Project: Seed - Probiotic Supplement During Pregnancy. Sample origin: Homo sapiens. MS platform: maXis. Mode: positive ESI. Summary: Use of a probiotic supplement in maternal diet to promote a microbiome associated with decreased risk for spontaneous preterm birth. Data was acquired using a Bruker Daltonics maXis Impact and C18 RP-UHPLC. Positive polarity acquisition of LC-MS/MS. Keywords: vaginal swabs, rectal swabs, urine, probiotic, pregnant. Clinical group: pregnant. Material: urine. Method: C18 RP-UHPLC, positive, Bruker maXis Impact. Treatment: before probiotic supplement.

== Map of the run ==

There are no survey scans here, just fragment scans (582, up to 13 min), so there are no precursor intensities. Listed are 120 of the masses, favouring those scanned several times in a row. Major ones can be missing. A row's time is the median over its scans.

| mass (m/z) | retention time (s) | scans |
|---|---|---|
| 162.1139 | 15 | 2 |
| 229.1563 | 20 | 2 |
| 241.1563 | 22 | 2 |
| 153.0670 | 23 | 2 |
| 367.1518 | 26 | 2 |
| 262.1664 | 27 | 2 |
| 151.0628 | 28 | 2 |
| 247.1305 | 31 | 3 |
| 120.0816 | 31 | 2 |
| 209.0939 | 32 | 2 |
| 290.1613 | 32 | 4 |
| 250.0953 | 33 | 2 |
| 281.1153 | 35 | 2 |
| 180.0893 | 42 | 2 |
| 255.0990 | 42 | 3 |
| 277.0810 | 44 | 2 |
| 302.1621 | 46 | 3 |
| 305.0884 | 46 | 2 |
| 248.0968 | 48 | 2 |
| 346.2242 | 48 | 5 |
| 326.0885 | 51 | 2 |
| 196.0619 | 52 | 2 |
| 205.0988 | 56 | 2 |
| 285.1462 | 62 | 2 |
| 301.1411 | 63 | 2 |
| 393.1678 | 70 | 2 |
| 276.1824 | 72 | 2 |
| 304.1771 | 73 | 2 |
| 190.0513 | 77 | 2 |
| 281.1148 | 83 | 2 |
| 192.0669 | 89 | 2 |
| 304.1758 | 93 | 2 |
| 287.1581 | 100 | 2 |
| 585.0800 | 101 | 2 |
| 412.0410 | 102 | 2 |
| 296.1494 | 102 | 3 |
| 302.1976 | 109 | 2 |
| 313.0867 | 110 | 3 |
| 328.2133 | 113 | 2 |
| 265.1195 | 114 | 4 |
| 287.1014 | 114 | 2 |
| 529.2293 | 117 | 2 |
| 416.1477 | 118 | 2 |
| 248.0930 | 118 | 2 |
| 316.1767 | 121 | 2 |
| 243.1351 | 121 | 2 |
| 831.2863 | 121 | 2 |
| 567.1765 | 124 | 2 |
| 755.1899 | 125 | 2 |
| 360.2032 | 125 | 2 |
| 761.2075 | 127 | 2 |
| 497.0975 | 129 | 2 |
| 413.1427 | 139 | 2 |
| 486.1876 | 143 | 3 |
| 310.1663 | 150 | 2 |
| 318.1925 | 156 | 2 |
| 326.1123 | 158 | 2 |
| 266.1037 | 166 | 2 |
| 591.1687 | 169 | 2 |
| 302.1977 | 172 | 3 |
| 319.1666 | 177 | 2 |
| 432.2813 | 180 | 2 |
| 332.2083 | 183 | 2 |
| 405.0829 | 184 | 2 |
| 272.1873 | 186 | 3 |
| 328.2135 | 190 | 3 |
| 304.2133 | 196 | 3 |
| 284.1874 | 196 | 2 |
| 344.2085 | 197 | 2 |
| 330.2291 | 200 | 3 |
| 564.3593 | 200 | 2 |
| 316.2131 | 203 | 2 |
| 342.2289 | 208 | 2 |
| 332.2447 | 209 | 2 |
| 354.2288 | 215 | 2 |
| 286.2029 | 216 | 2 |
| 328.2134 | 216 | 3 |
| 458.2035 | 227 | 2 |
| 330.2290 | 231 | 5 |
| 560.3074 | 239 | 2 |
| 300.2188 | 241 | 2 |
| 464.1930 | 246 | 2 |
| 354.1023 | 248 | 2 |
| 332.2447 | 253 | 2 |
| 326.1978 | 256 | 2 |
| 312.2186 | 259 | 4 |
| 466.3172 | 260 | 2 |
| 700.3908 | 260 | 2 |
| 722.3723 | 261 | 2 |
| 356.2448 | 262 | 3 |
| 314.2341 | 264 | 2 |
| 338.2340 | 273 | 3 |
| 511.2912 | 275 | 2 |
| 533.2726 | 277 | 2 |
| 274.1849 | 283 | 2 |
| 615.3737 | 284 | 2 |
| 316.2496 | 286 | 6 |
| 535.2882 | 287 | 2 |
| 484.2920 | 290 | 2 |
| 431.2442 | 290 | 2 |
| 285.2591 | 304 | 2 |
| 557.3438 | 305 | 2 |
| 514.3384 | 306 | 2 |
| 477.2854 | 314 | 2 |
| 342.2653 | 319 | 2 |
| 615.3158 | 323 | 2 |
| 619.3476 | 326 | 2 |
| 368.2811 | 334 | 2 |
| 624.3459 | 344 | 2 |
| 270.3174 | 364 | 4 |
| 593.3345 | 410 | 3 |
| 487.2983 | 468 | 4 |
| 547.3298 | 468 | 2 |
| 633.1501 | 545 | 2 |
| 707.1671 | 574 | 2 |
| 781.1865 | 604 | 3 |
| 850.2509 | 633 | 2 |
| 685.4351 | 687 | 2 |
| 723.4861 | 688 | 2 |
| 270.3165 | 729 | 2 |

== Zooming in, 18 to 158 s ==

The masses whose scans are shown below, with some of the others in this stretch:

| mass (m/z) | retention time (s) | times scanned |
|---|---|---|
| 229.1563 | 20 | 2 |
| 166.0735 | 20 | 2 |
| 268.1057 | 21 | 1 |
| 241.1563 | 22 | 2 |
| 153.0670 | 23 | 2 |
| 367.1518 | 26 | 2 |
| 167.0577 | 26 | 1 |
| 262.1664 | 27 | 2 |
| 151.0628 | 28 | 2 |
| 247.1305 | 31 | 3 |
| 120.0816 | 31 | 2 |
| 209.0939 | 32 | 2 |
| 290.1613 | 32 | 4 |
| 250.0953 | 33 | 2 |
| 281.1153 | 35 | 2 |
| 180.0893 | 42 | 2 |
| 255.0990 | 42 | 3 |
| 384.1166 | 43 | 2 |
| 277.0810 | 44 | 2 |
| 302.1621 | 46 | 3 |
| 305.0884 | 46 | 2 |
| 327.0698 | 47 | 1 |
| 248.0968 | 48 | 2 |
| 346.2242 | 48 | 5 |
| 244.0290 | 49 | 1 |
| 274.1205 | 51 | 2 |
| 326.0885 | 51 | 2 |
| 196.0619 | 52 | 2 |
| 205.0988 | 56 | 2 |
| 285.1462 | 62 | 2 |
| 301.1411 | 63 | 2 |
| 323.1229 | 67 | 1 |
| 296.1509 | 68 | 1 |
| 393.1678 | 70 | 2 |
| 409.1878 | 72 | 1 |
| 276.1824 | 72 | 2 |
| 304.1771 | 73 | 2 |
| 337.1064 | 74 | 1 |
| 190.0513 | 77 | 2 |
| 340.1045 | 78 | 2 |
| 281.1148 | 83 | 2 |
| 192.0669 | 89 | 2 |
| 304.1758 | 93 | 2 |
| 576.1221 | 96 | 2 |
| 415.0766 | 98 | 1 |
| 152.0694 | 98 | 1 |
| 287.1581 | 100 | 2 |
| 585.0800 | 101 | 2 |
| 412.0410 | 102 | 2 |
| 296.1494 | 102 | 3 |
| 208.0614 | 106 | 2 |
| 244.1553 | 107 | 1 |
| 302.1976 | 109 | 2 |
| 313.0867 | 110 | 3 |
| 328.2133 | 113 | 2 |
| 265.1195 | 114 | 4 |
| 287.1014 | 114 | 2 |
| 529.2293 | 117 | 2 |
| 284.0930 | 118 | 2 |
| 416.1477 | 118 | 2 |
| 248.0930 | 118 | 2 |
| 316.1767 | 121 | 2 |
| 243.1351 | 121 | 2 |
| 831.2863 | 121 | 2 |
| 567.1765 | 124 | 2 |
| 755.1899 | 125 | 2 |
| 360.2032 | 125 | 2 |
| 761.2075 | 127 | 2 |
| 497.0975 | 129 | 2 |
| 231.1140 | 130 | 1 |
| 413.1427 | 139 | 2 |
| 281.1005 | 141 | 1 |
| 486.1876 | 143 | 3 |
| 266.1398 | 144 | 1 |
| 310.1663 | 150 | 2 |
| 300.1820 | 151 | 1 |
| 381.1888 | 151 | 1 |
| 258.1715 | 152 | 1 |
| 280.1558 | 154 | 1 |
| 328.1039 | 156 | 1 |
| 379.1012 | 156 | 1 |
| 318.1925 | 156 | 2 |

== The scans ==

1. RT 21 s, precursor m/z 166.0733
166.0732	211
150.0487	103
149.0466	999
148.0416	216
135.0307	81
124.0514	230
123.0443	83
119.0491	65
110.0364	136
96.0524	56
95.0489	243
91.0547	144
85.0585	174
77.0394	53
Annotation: Likely formula C6H7N5O ([M+H]+, ion C6H8N5O+). Confidence 0.94.
Structure candidates for C6H7N5O [M+H]+, most likely first: 7-MeG, Cn1cnc2nc(N)nc(O)c21 8%; Cn1c(=O)[nH]c2[nH]cnc2c1=N 7%; 1-Methylguanine, Cn1c(N)nc2nc[nH]c2c1=O 4%; not listed 81%

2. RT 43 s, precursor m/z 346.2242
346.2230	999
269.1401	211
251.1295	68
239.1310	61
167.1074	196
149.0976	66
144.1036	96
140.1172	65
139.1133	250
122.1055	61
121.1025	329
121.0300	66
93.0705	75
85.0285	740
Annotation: Peaks explained: 269.1401 C14H21O5+, 167.1074 C10H15O2+, 144.1036 C7H14NO2+, 139.1133 C9H15O+, 121.1025 C9H13+, 85.0285 C4H5O2+. Lipid: CAR 10:1;O2 (C17H31NO6, [M+H]+). Only the carbons, unsaturation and extra oxygens of the chain are known.

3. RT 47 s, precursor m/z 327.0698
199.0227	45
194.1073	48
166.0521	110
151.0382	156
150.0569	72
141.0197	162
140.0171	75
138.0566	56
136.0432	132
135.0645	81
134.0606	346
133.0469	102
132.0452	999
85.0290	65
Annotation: Composition C12H16NaO9+; not identified further. This scan alone may not settle the call. Much of the strong signal is not assigned to this ion.

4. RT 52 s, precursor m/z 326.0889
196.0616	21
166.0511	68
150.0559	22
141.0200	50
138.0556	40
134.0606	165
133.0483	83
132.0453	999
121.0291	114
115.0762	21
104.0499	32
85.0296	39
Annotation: Assigned ions: 166.0511 C8H8NO3+, 134.0606 C8H8NO+, 132.0453 C8H6NO+, 121.0291 C7H5O2+. Likely formula C14H15NO8 ([M+H]+, ion C14H16NO8+). Confidence 0.88.
Structure candidates for C14H15NO8 [M+H]+, most likely first: O=C1Nc2ccccc2C1OC1OC(C(=O)O)C(O)C(O)C1O (in silico) 20%; Dihyroxy-1H-indole glucuronide I, O=C(O)C1OC(Oc2cc3[nH]ccc3cc2O)C(O)C(O)C1O 4%; not listed 76%

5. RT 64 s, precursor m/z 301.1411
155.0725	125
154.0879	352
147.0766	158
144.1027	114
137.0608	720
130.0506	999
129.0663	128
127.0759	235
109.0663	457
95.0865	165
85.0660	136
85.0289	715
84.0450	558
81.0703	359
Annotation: Likely formula C13H20N2O6 ([M+H]+, ion C13H21N2O6+). Confidence 0.92.

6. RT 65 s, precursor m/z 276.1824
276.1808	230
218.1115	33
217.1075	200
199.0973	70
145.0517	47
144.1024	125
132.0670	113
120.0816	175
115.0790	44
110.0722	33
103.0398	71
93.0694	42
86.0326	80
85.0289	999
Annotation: [M+H]+ of CAR 6:0;O, C13H25NO5 (rule-based lipid annotation).

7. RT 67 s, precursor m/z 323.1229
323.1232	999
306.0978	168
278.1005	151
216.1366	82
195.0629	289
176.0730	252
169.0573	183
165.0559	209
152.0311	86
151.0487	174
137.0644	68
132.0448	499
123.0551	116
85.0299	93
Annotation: Comes out with scan 5, and the two masses fit one molecule, C13H20N2O6, as [M+H]+ there and [M+Na]+ here. The ion is then C13H20N2NaO6+.

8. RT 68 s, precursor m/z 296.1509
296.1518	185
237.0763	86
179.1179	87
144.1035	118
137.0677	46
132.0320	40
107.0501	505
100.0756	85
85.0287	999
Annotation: Composition C15H22NO5+; not identified further. Confidence 1.00. Class: Fatty Acyls.
Structure candidates for C15H21NO5 [M+H]+, most likely first: 4-hydroxyphenylacetoylcarnitine, C[N+](C)(C)CC(CC(=O)[O-])OC(=O)Cc1ccc(O)cc1 28%; C[N+](C)(C)CC(CC(=O)[O-])OC(=O)Cc1cccc(O)c1 (in silico) 3%; not listed 69%

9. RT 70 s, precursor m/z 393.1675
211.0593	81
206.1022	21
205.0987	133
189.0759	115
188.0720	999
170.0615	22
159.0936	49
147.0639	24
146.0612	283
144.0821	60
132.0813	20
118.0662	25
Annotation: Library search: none. Candidate ion formulas, none certain: C19H25N2O7+ 0.52. If right, neutral C19H24N2O7, [M+H]+. By mass alone: 144.0821 C10H10N+.

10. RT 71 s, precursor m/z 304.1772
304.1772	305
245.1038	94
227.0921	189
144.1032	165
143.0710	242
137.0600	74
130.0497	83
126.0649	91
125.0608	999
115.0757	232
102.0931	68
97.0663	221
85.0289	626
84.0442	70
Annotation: acylcarnitine; CAR 7:1;O2; C14H25NO6; [M+H]+.

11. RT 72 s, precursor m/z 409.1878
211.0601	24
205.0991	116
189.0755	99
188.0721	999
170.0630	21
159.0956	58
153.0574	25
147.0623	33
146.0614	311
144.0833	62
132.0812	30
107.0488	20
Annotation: Assigned product ions: 188.0721 C11H10NO2+, 146.0614 C9H8NO+. Composition C22H25N4O4+; not identified further. Confidence 0.99. Class: Indoles and derivatives.

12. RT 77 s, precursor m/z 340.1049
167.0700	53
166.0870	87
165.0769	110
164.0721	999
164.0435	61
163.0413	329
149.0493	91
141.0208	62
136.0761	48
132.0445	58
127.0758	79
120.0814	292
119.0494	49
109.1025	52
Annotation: Fragments: 164.0721 C9H10NO2+, 163.0413 C9H7O3+. Best ion formula, uncertain: C15H18NO8+. Confidence 0.51.

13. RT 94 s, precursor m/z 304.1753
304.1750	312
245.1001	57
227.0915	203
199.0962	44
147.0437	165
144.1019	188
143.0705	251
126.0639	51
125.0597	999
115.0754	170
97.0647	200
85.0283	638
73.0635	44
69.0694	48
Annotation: Assigned ions: 227.0915 C11H15O5+, 143.0705 C7H11O3+, 125.0597 C7H9O2+, 85.0283 C4H5O2+. Likely the lipid CAR 7:1;O2 (C14H25NO6, [M+H]+). Confidence 0.84.

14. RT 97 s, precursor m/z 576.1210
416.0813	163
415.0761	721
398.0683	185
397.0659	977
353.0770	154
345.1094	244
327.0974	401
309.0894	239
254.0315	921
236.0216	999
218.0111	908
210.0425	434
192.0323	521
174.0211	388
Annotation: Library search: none. Candidate ion formulas, none certain: C26H26NO12S+ 0.28.

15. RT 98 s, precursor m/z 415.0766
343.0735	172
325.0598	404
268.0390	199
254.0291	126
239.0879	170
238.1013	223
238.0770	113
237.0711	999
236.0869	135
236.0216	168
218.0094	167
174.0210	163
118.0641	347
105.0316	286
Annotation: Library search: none. Candidate ion formulas, none certain: C18H20N2NaO4S2+ 0.26; C15H19N4O6S2+ 0.13.

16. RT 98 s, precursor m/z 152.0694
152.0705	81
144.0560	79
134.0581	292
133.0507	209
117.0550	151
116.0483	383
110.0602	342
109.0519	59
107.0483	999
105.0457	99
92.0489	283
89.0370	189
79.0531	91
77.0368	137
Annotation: Fragments: 134.0581 C6H9NNaO+, 110.0602 C6H8NO+, 107.0483 C5H8NaO+. Best ion formula, uncertain: C6H11NNaO2+. Confidence 0.55.

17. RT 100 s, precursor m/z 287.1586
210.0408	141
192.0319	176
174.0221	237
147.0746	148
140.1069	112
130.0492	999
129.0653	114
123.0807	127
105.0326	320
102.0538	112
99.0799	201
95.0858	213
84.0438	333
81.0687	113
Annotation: Likely formula C13H22N2O5 ([M+H]+, ion C13H23N2O5+). Confidence 0.90. Class: Carboxylic acids and derivatives.

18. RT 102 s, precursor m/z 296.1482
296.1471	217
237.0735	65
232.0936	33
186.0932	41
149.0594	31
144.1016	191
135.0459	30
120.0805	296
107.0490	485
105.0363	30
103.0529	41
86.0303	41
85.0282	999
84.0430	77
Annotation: Composition C15H22NO5+; not identified further. Confidence 1.00.
Structure candidates for C15H21NO5 [M+H]+, most likely first: 4-hydroxyphenylacetoylcarnitine, C[N+](C)(C)CC(CC(=O)[O-])OC(=O)Cc1ccc(O)cc1 27%; C[N+](C)(C)CC(CC(=O)[O-])OC(=O)Cc1cccc(O)c1 (in silico) 3%; not listed 70%

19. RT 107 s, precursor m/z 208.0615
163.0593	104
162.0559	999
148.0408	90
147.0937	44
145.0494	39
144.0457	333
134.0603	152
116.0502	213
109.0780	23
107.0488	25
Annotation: Fragments: 162.0559 C9H8NO2+, 148.0408 C8H6NO2+, 144.0457 C9H6NO+, 134.0603 C8H8NO+. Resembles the [M+H]+ spectrum of 2-oxo-1,2,3,4-tetrahydroquinoline-4-carboxylic acid (O=C1CC(C(=O)O)c2ccccc2N1, m/z 192.0655); the precursor differs by +O. Formula C10H9NO4, [M+H]+. Most simply an extra oxygen (hydroxylated or oxidized form), position undetermined. The scaffold is a hypothesis.

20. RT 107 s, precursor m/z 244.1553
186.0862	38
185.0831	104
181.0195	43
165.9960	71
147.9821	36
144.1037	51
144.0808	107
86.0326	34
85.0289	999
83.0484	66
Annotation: Peaks explained: 185.0831 C9H13O4+, 144.1037 C7H14NO2+, 144.0808 C10H10N+, 85.0289 C4H5O2+, 83.0484 C5H7O+. [M+H]+ of CAR 5:1, C12H21NO4 (rule-based lipid annotation). The chain is known only by its carbons and double bonds.

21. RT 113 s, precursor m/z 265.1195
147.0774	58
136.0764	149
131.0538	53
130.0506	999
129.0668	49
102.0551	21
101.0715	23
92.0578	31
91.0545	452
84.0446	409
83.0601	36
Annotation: Assigned product ions: 130.0506 C5H8NO3+, 91.0545 C7H7+, 84.0446 C4H6NO+. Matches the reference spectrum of Phenylacetylglutamine. Formula C13H16N2O4, ion [M+H]+, structure NC(=O)CCC(NC(=O)Cc1ccccc1)C(=O)O. A positional isomer or stereoisomer could give the same spectrum. Class: Organic acids and derivatives > Carboxylic acids and derivatives.

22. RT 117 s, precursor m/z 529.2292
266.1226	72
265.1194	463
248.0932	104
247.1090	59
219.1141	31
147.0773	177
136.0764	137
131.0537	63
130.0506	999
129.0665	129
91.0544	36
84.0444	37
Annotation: Comes out with scan 21, and together they fit one molecule, C13H16N2O4, as [M+H]+ there and [2M+H]+ here. So this ion is probably C26H33N4O8+.

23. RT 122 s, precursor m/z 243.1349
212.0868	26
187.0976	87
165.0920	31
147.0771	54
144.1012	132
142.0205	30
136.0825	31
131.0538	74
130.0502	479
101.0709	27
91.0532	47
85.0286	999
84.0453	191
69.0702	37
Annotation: Composition C11H19N2O4+; not identified further. Confidence 0.99.
Structure candidates for C11H18N2O4 [M+H]+, most likely first: 5-amino-2-(hex-2-enoylamino)-5-oxopentanoic acid, CCCC=CC(=O)NC(CCC(N)=O)C(=O)O (in silico) 11%; not listed 89%

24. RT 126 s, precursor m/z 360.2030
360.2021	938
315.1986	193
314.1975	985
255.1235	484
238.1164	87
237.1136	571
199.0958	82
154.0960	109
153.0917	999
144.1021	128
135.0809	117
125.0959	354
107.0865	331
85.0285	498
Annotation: Likely formula C17H29NO7 ([M+H]+, ion C17H30NO7+). Confidence 0.81. Class: Fatty Acyls.

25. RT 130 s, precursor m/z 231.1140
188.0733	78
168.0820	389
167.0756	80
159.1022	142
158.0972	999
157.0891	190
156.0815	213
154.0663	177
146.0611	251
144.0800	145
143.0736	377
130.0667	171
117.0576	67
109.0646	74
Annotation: Level 2: Tetrahydroharman-3-carboxylic acid | C13H14N2O2 | [M+H]+ | CC1NC(C(=O)O)Cc2c1[nH]c1ccccc21 A positional isomer or stereoisomer could give the same spectrum.

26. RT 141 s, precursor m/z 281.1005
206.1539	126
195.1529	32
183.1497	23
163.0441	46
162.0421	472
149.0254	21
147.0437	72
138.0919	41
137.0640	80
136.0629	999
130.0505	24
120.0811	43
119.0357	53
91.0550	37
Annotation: Peaks explained: 162.0421 C6H4N5O+, 136.0629 C5H6N5+. Likely formula C10H12N6O4 ([M+H]+, ion C10H13N6O4+). Confidence 0.93.

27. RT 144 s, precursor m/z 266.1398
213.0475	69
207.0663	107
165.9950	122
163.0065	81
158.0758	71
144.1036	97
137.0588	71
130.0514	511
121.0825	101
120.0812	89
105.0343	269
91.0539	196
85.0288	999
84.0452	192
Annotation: Peaks explained: 207.0663 C11H11O4+, 130.0514 C5H8NO3+, 105.0343 C7H5O+, 91.0539 C7H7+, 85.0288 C4H5O2+, 84.0452 C4H6NO+. Composition C14H20NO4+; not identified further. Confidence 1.00.

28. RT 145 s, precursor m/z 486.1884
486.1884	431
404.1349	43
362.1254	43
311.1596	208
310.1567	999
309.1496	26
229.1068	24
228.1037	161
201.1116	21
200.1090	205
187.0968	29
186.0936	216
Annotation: Assigned ions: 310.1567 C18H20N3O2+, 200.1090 C13H14NO+, 186.0936 C12H12NO+. Likely formula C24H27N3O8 ([M+H]+, ion C24H28N3O8+). Confidence 0.91. Class: Indoles and derivatives.
Structure candidates for C24H27N3O8 [M+H]+, most likely first: Cc1nccn1CC1CCc2c(c3cccc(OC4OC(C(=O)O)C(O)C(O)C4O)c3n2C)C1=O 57%; not listed 43%

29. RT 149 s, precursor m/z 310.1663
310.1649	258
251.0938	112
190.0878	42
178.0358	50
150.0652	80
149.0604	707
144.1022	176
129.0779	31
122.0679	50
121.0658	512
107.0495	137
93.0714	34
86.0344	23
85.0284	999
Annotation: Fragments: 149.0604 C9H9O2+, 85.0284 C4H5O2+. Composition C16H24NO5+; not identified further. Confidence 0.94.

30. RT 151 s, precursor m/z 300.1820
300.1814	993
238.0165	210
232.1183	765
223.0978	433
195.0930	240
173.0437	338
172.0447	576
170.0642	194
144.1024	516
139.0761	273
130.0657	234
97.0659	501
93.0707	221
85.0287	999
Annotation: [M+H]+ of CAR 8:2;O, C15H25NO5 (rule-based lipid annotation). The places of the oxygens and of any double bond are not determined.

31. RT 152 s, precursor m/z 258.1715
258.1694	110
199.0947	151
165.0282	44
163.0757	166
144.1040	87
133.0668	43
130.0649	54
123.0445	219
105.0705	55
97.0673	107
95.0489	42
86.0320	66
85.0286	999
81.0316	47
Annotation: Assigned product ions: 123.0445 C7H7O2+, 85.0286 C4H5O2+. Composition C13H24NO4+; not identified further. Confidence 1.00. Class: Fatty Acyls.

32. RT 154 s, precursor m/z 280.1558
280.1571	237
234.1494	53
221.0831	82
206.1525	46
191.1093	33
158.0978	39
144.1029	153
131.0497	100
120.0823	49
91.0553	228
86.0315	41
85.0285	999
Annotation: Composition C15H22NO4+; not identified further. Confidence 1.00. Class: Fatty Acyls.

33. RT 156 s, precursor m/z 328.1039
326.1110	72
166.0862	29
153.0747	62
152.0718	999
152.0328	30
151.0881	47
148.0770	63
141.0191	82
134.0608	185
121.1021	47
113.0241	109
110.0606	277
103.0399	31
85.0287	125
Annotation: Assigned product ions: 152.0718 C8H10NO2+, 113.0241 C5H5O3+, 110.0606 C6H8NO+, 85.0287 C4H5O2+. [M+H]+ of C14H17NO8. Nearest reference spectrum Acetaminophen glucuronide, CC(=O)Nc1ccc(OC2OC(C(=O)O)C(O)C(O)C2O)cc1; the fit is partial, so an isomer is as likely.

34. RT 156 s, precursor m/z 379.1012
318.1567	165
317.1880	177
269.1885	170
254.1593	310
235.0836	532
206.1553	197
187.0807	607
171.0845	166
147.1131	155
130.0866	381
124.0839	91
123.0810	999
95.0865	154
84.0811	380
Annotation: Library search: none. No confident formula. By mass alone: 95.0865 C7H11+, 84.0811 C5H10N+. Possible markers: 84.0811 (lysine or pipecolate immonium).

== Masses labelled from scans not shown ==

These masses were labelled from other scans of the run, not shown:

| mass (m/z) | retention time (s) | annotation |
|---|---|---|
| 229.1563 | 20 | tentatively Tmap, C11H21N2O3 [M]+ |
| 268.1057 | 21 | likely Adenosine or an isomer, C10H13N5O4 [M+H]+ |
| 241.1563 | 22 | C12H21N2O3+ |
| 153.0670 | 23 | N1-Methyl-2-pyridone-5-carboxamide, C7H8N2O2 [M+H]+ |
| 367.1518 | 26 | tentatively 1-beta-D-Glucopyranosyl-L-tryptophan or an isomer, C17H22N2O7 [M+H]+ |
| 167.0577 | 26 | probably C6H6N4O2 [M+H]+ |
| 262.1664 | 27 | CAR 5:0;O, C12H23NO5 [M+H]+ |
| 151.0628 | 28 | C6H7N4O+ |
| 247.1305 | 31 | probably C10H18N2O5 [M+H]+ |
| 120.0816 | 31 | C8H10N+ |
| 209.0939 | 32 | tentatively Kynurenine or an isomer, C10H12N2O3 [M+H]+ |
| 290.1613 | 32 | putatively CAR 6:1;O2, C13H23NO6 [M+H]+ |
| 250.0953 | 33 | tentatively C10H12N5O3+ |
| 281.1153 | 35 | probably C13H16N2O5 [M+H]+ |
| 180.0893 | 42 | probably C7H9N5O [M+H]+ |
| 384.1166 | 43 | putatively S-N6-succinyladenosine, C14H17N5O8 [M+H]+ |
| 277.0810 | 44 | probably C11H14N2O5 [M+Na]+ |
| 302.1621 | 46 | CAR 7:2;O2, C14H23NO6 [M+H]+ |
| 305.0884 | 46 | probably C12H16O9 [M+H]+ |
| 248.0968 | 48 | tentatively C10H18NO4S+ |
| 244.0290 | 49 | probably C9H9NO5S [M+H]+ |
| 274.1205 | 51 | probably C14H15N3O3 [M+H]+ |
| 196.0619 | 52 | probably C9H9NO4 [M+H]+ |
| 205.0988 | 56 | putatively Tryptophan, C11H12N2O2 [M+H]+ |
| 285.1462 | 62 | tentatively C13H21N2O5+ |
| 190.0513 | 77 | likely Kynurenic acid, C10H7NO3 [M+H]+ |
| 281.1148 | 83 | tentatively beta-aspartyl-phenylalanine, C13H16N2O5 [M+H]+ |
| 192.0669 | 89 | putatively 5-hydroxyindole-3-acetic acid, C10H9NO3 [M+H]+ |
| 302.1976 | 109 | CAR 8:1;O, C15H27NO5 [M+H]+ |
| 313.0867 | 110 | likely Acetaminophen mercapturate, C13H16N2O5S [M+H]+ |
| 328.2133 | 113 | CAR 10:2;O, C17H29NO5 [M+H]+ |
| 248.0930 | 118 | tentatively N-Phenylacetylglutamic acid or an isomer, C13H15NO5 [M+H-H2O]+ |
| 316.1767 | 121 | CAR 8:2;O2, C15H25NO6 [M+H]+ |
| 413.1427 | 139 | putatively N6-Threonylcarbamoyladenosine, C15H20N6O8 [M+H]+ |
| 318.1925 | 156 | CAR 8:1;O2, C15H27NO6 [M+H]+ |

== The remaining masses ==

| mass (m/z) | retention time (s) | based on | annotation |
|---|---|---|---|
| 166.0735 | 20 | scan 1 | probably C6H7N5O [M+H]+ |
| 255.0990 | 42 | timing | probably [M+H]+ of the molecule that gives 277.0810 (C11H14N2O5) |
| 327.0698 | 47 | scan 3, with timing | probably [M+Na]+ of the molecule that gives 305.0884 (C12H16O9) |
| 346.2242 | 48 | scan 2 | CAR 10:1;O2, C17H31NO6 [M+H]+ |
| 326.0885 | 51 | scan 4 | probably C14H15NO8 [M+H]+ |
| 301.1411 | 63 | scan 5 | probably C13H20N2O6 [M+H]+ |
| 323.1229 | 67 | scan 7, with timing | probably [M+Na]+ of the molecule that gives 301.1411 (C13H20N2O6) |
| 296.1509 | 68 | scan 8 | C15H22NO5+ |
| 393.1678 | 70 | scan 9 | unknown |
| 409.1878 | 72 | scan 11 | C22H25N4O4+ |
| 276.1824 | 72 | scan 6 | CAR 6:0;O, C13H25NO5 [M+H]+ |
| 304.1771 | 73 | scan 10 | CAR 7:1;O2, C14H25NO6 [M+H]+ |
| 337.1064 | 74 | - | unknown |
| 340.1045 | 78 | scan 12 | tentatively C15H18NO8+ |
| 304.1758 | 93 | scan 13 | likely CAR 7:1;O2, C14H25NO6 [M+H]+ |
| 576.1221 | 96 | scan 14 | unknown |
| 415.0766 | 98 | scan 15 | unknown |
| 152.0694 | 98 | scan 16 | tentatively C6H11NNaO2+ |
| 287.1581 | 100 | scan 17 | probably C13H22N2O5 [M+H]+ |
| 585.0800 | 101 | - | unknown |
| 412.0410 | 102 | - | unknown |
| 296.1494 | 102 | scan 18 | C15H22NO5+ |
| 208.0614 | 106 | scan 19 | probably C10H9NO4 [M+H]+ |
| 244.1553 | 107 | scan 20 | CAR 5:1, C12H21NO4 [M+H]+ |
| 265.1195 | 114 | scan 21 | putatively Phenylacetylglutamine, C13H16N2O4 [M+H]+ |
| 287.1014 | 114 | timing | probably [M+Na]+ of the molecule that gives 265.1195 (putatively Phenylacetylglutamine) |
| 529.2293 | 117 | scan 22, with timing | probably [2M+H]+ of the molecule that gives 265.1195 (putatively Phenylacetylglutamine) |
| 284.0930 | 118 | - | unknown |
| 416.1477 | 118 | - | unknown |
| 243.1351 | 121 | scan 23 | C11H19N2O4+ |
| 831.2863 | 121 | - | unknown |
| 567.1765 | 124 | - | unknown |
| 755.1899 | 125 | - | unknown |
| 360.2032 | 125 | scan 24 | probably C17H29NO7 [M+H]+ |
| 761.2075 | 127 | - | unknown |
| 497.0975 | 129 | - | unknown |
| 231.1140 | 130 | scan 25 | putatively Tetrahydroharman-3-carboxylic acid, C13H14N2O2 [M+H]+ |
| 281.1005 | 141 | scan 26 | probably C10H12N6O4 [M+H]+ |
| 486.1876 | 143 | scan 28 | probably C24H27N3O8 [M+H]+ |
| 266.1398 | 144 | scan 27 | C14H20NO4+ |
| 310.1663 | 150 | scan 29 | C16H24NO5+ |
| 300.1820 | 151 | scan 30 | CAR 8:2;O, C15H25NO5 [M+H]+ |
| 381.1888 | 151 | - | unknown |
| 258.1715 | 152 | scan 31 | C13H24NO4+ |
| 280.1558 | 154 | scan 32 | C15H22NO4+ |
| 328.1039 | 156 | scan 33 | tentatively Acetaminophen glucuronide or an isomer, C14H17NO8 [M+H]+ |
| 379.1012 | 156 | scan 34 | unknown |

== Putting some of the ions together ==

- At 44 s, 2 masses probably come from one molecule, C11H14N2O5: 277.0810 [M+Na]+ and 255.0990 [M+H]+.
- At 46 s, 2 masses probably come from one molecule, C12H16O9: 305.0884 [M+H]+ and 327.0698 [M+Na]+.
- At 63 s, 2 masses probably come from one molecule, C13H20N2O6: 301.1411 [M+H]+ and 323.1229 [M+Na]+.
- At 114 s, 3 masses probably come from one molecule, putatively Phenylacetylglutamine (C13H16N2O4): 265.1195 [M+H]+, 287.1014 [M+Na]+ and 529.2293 [2M+H]+.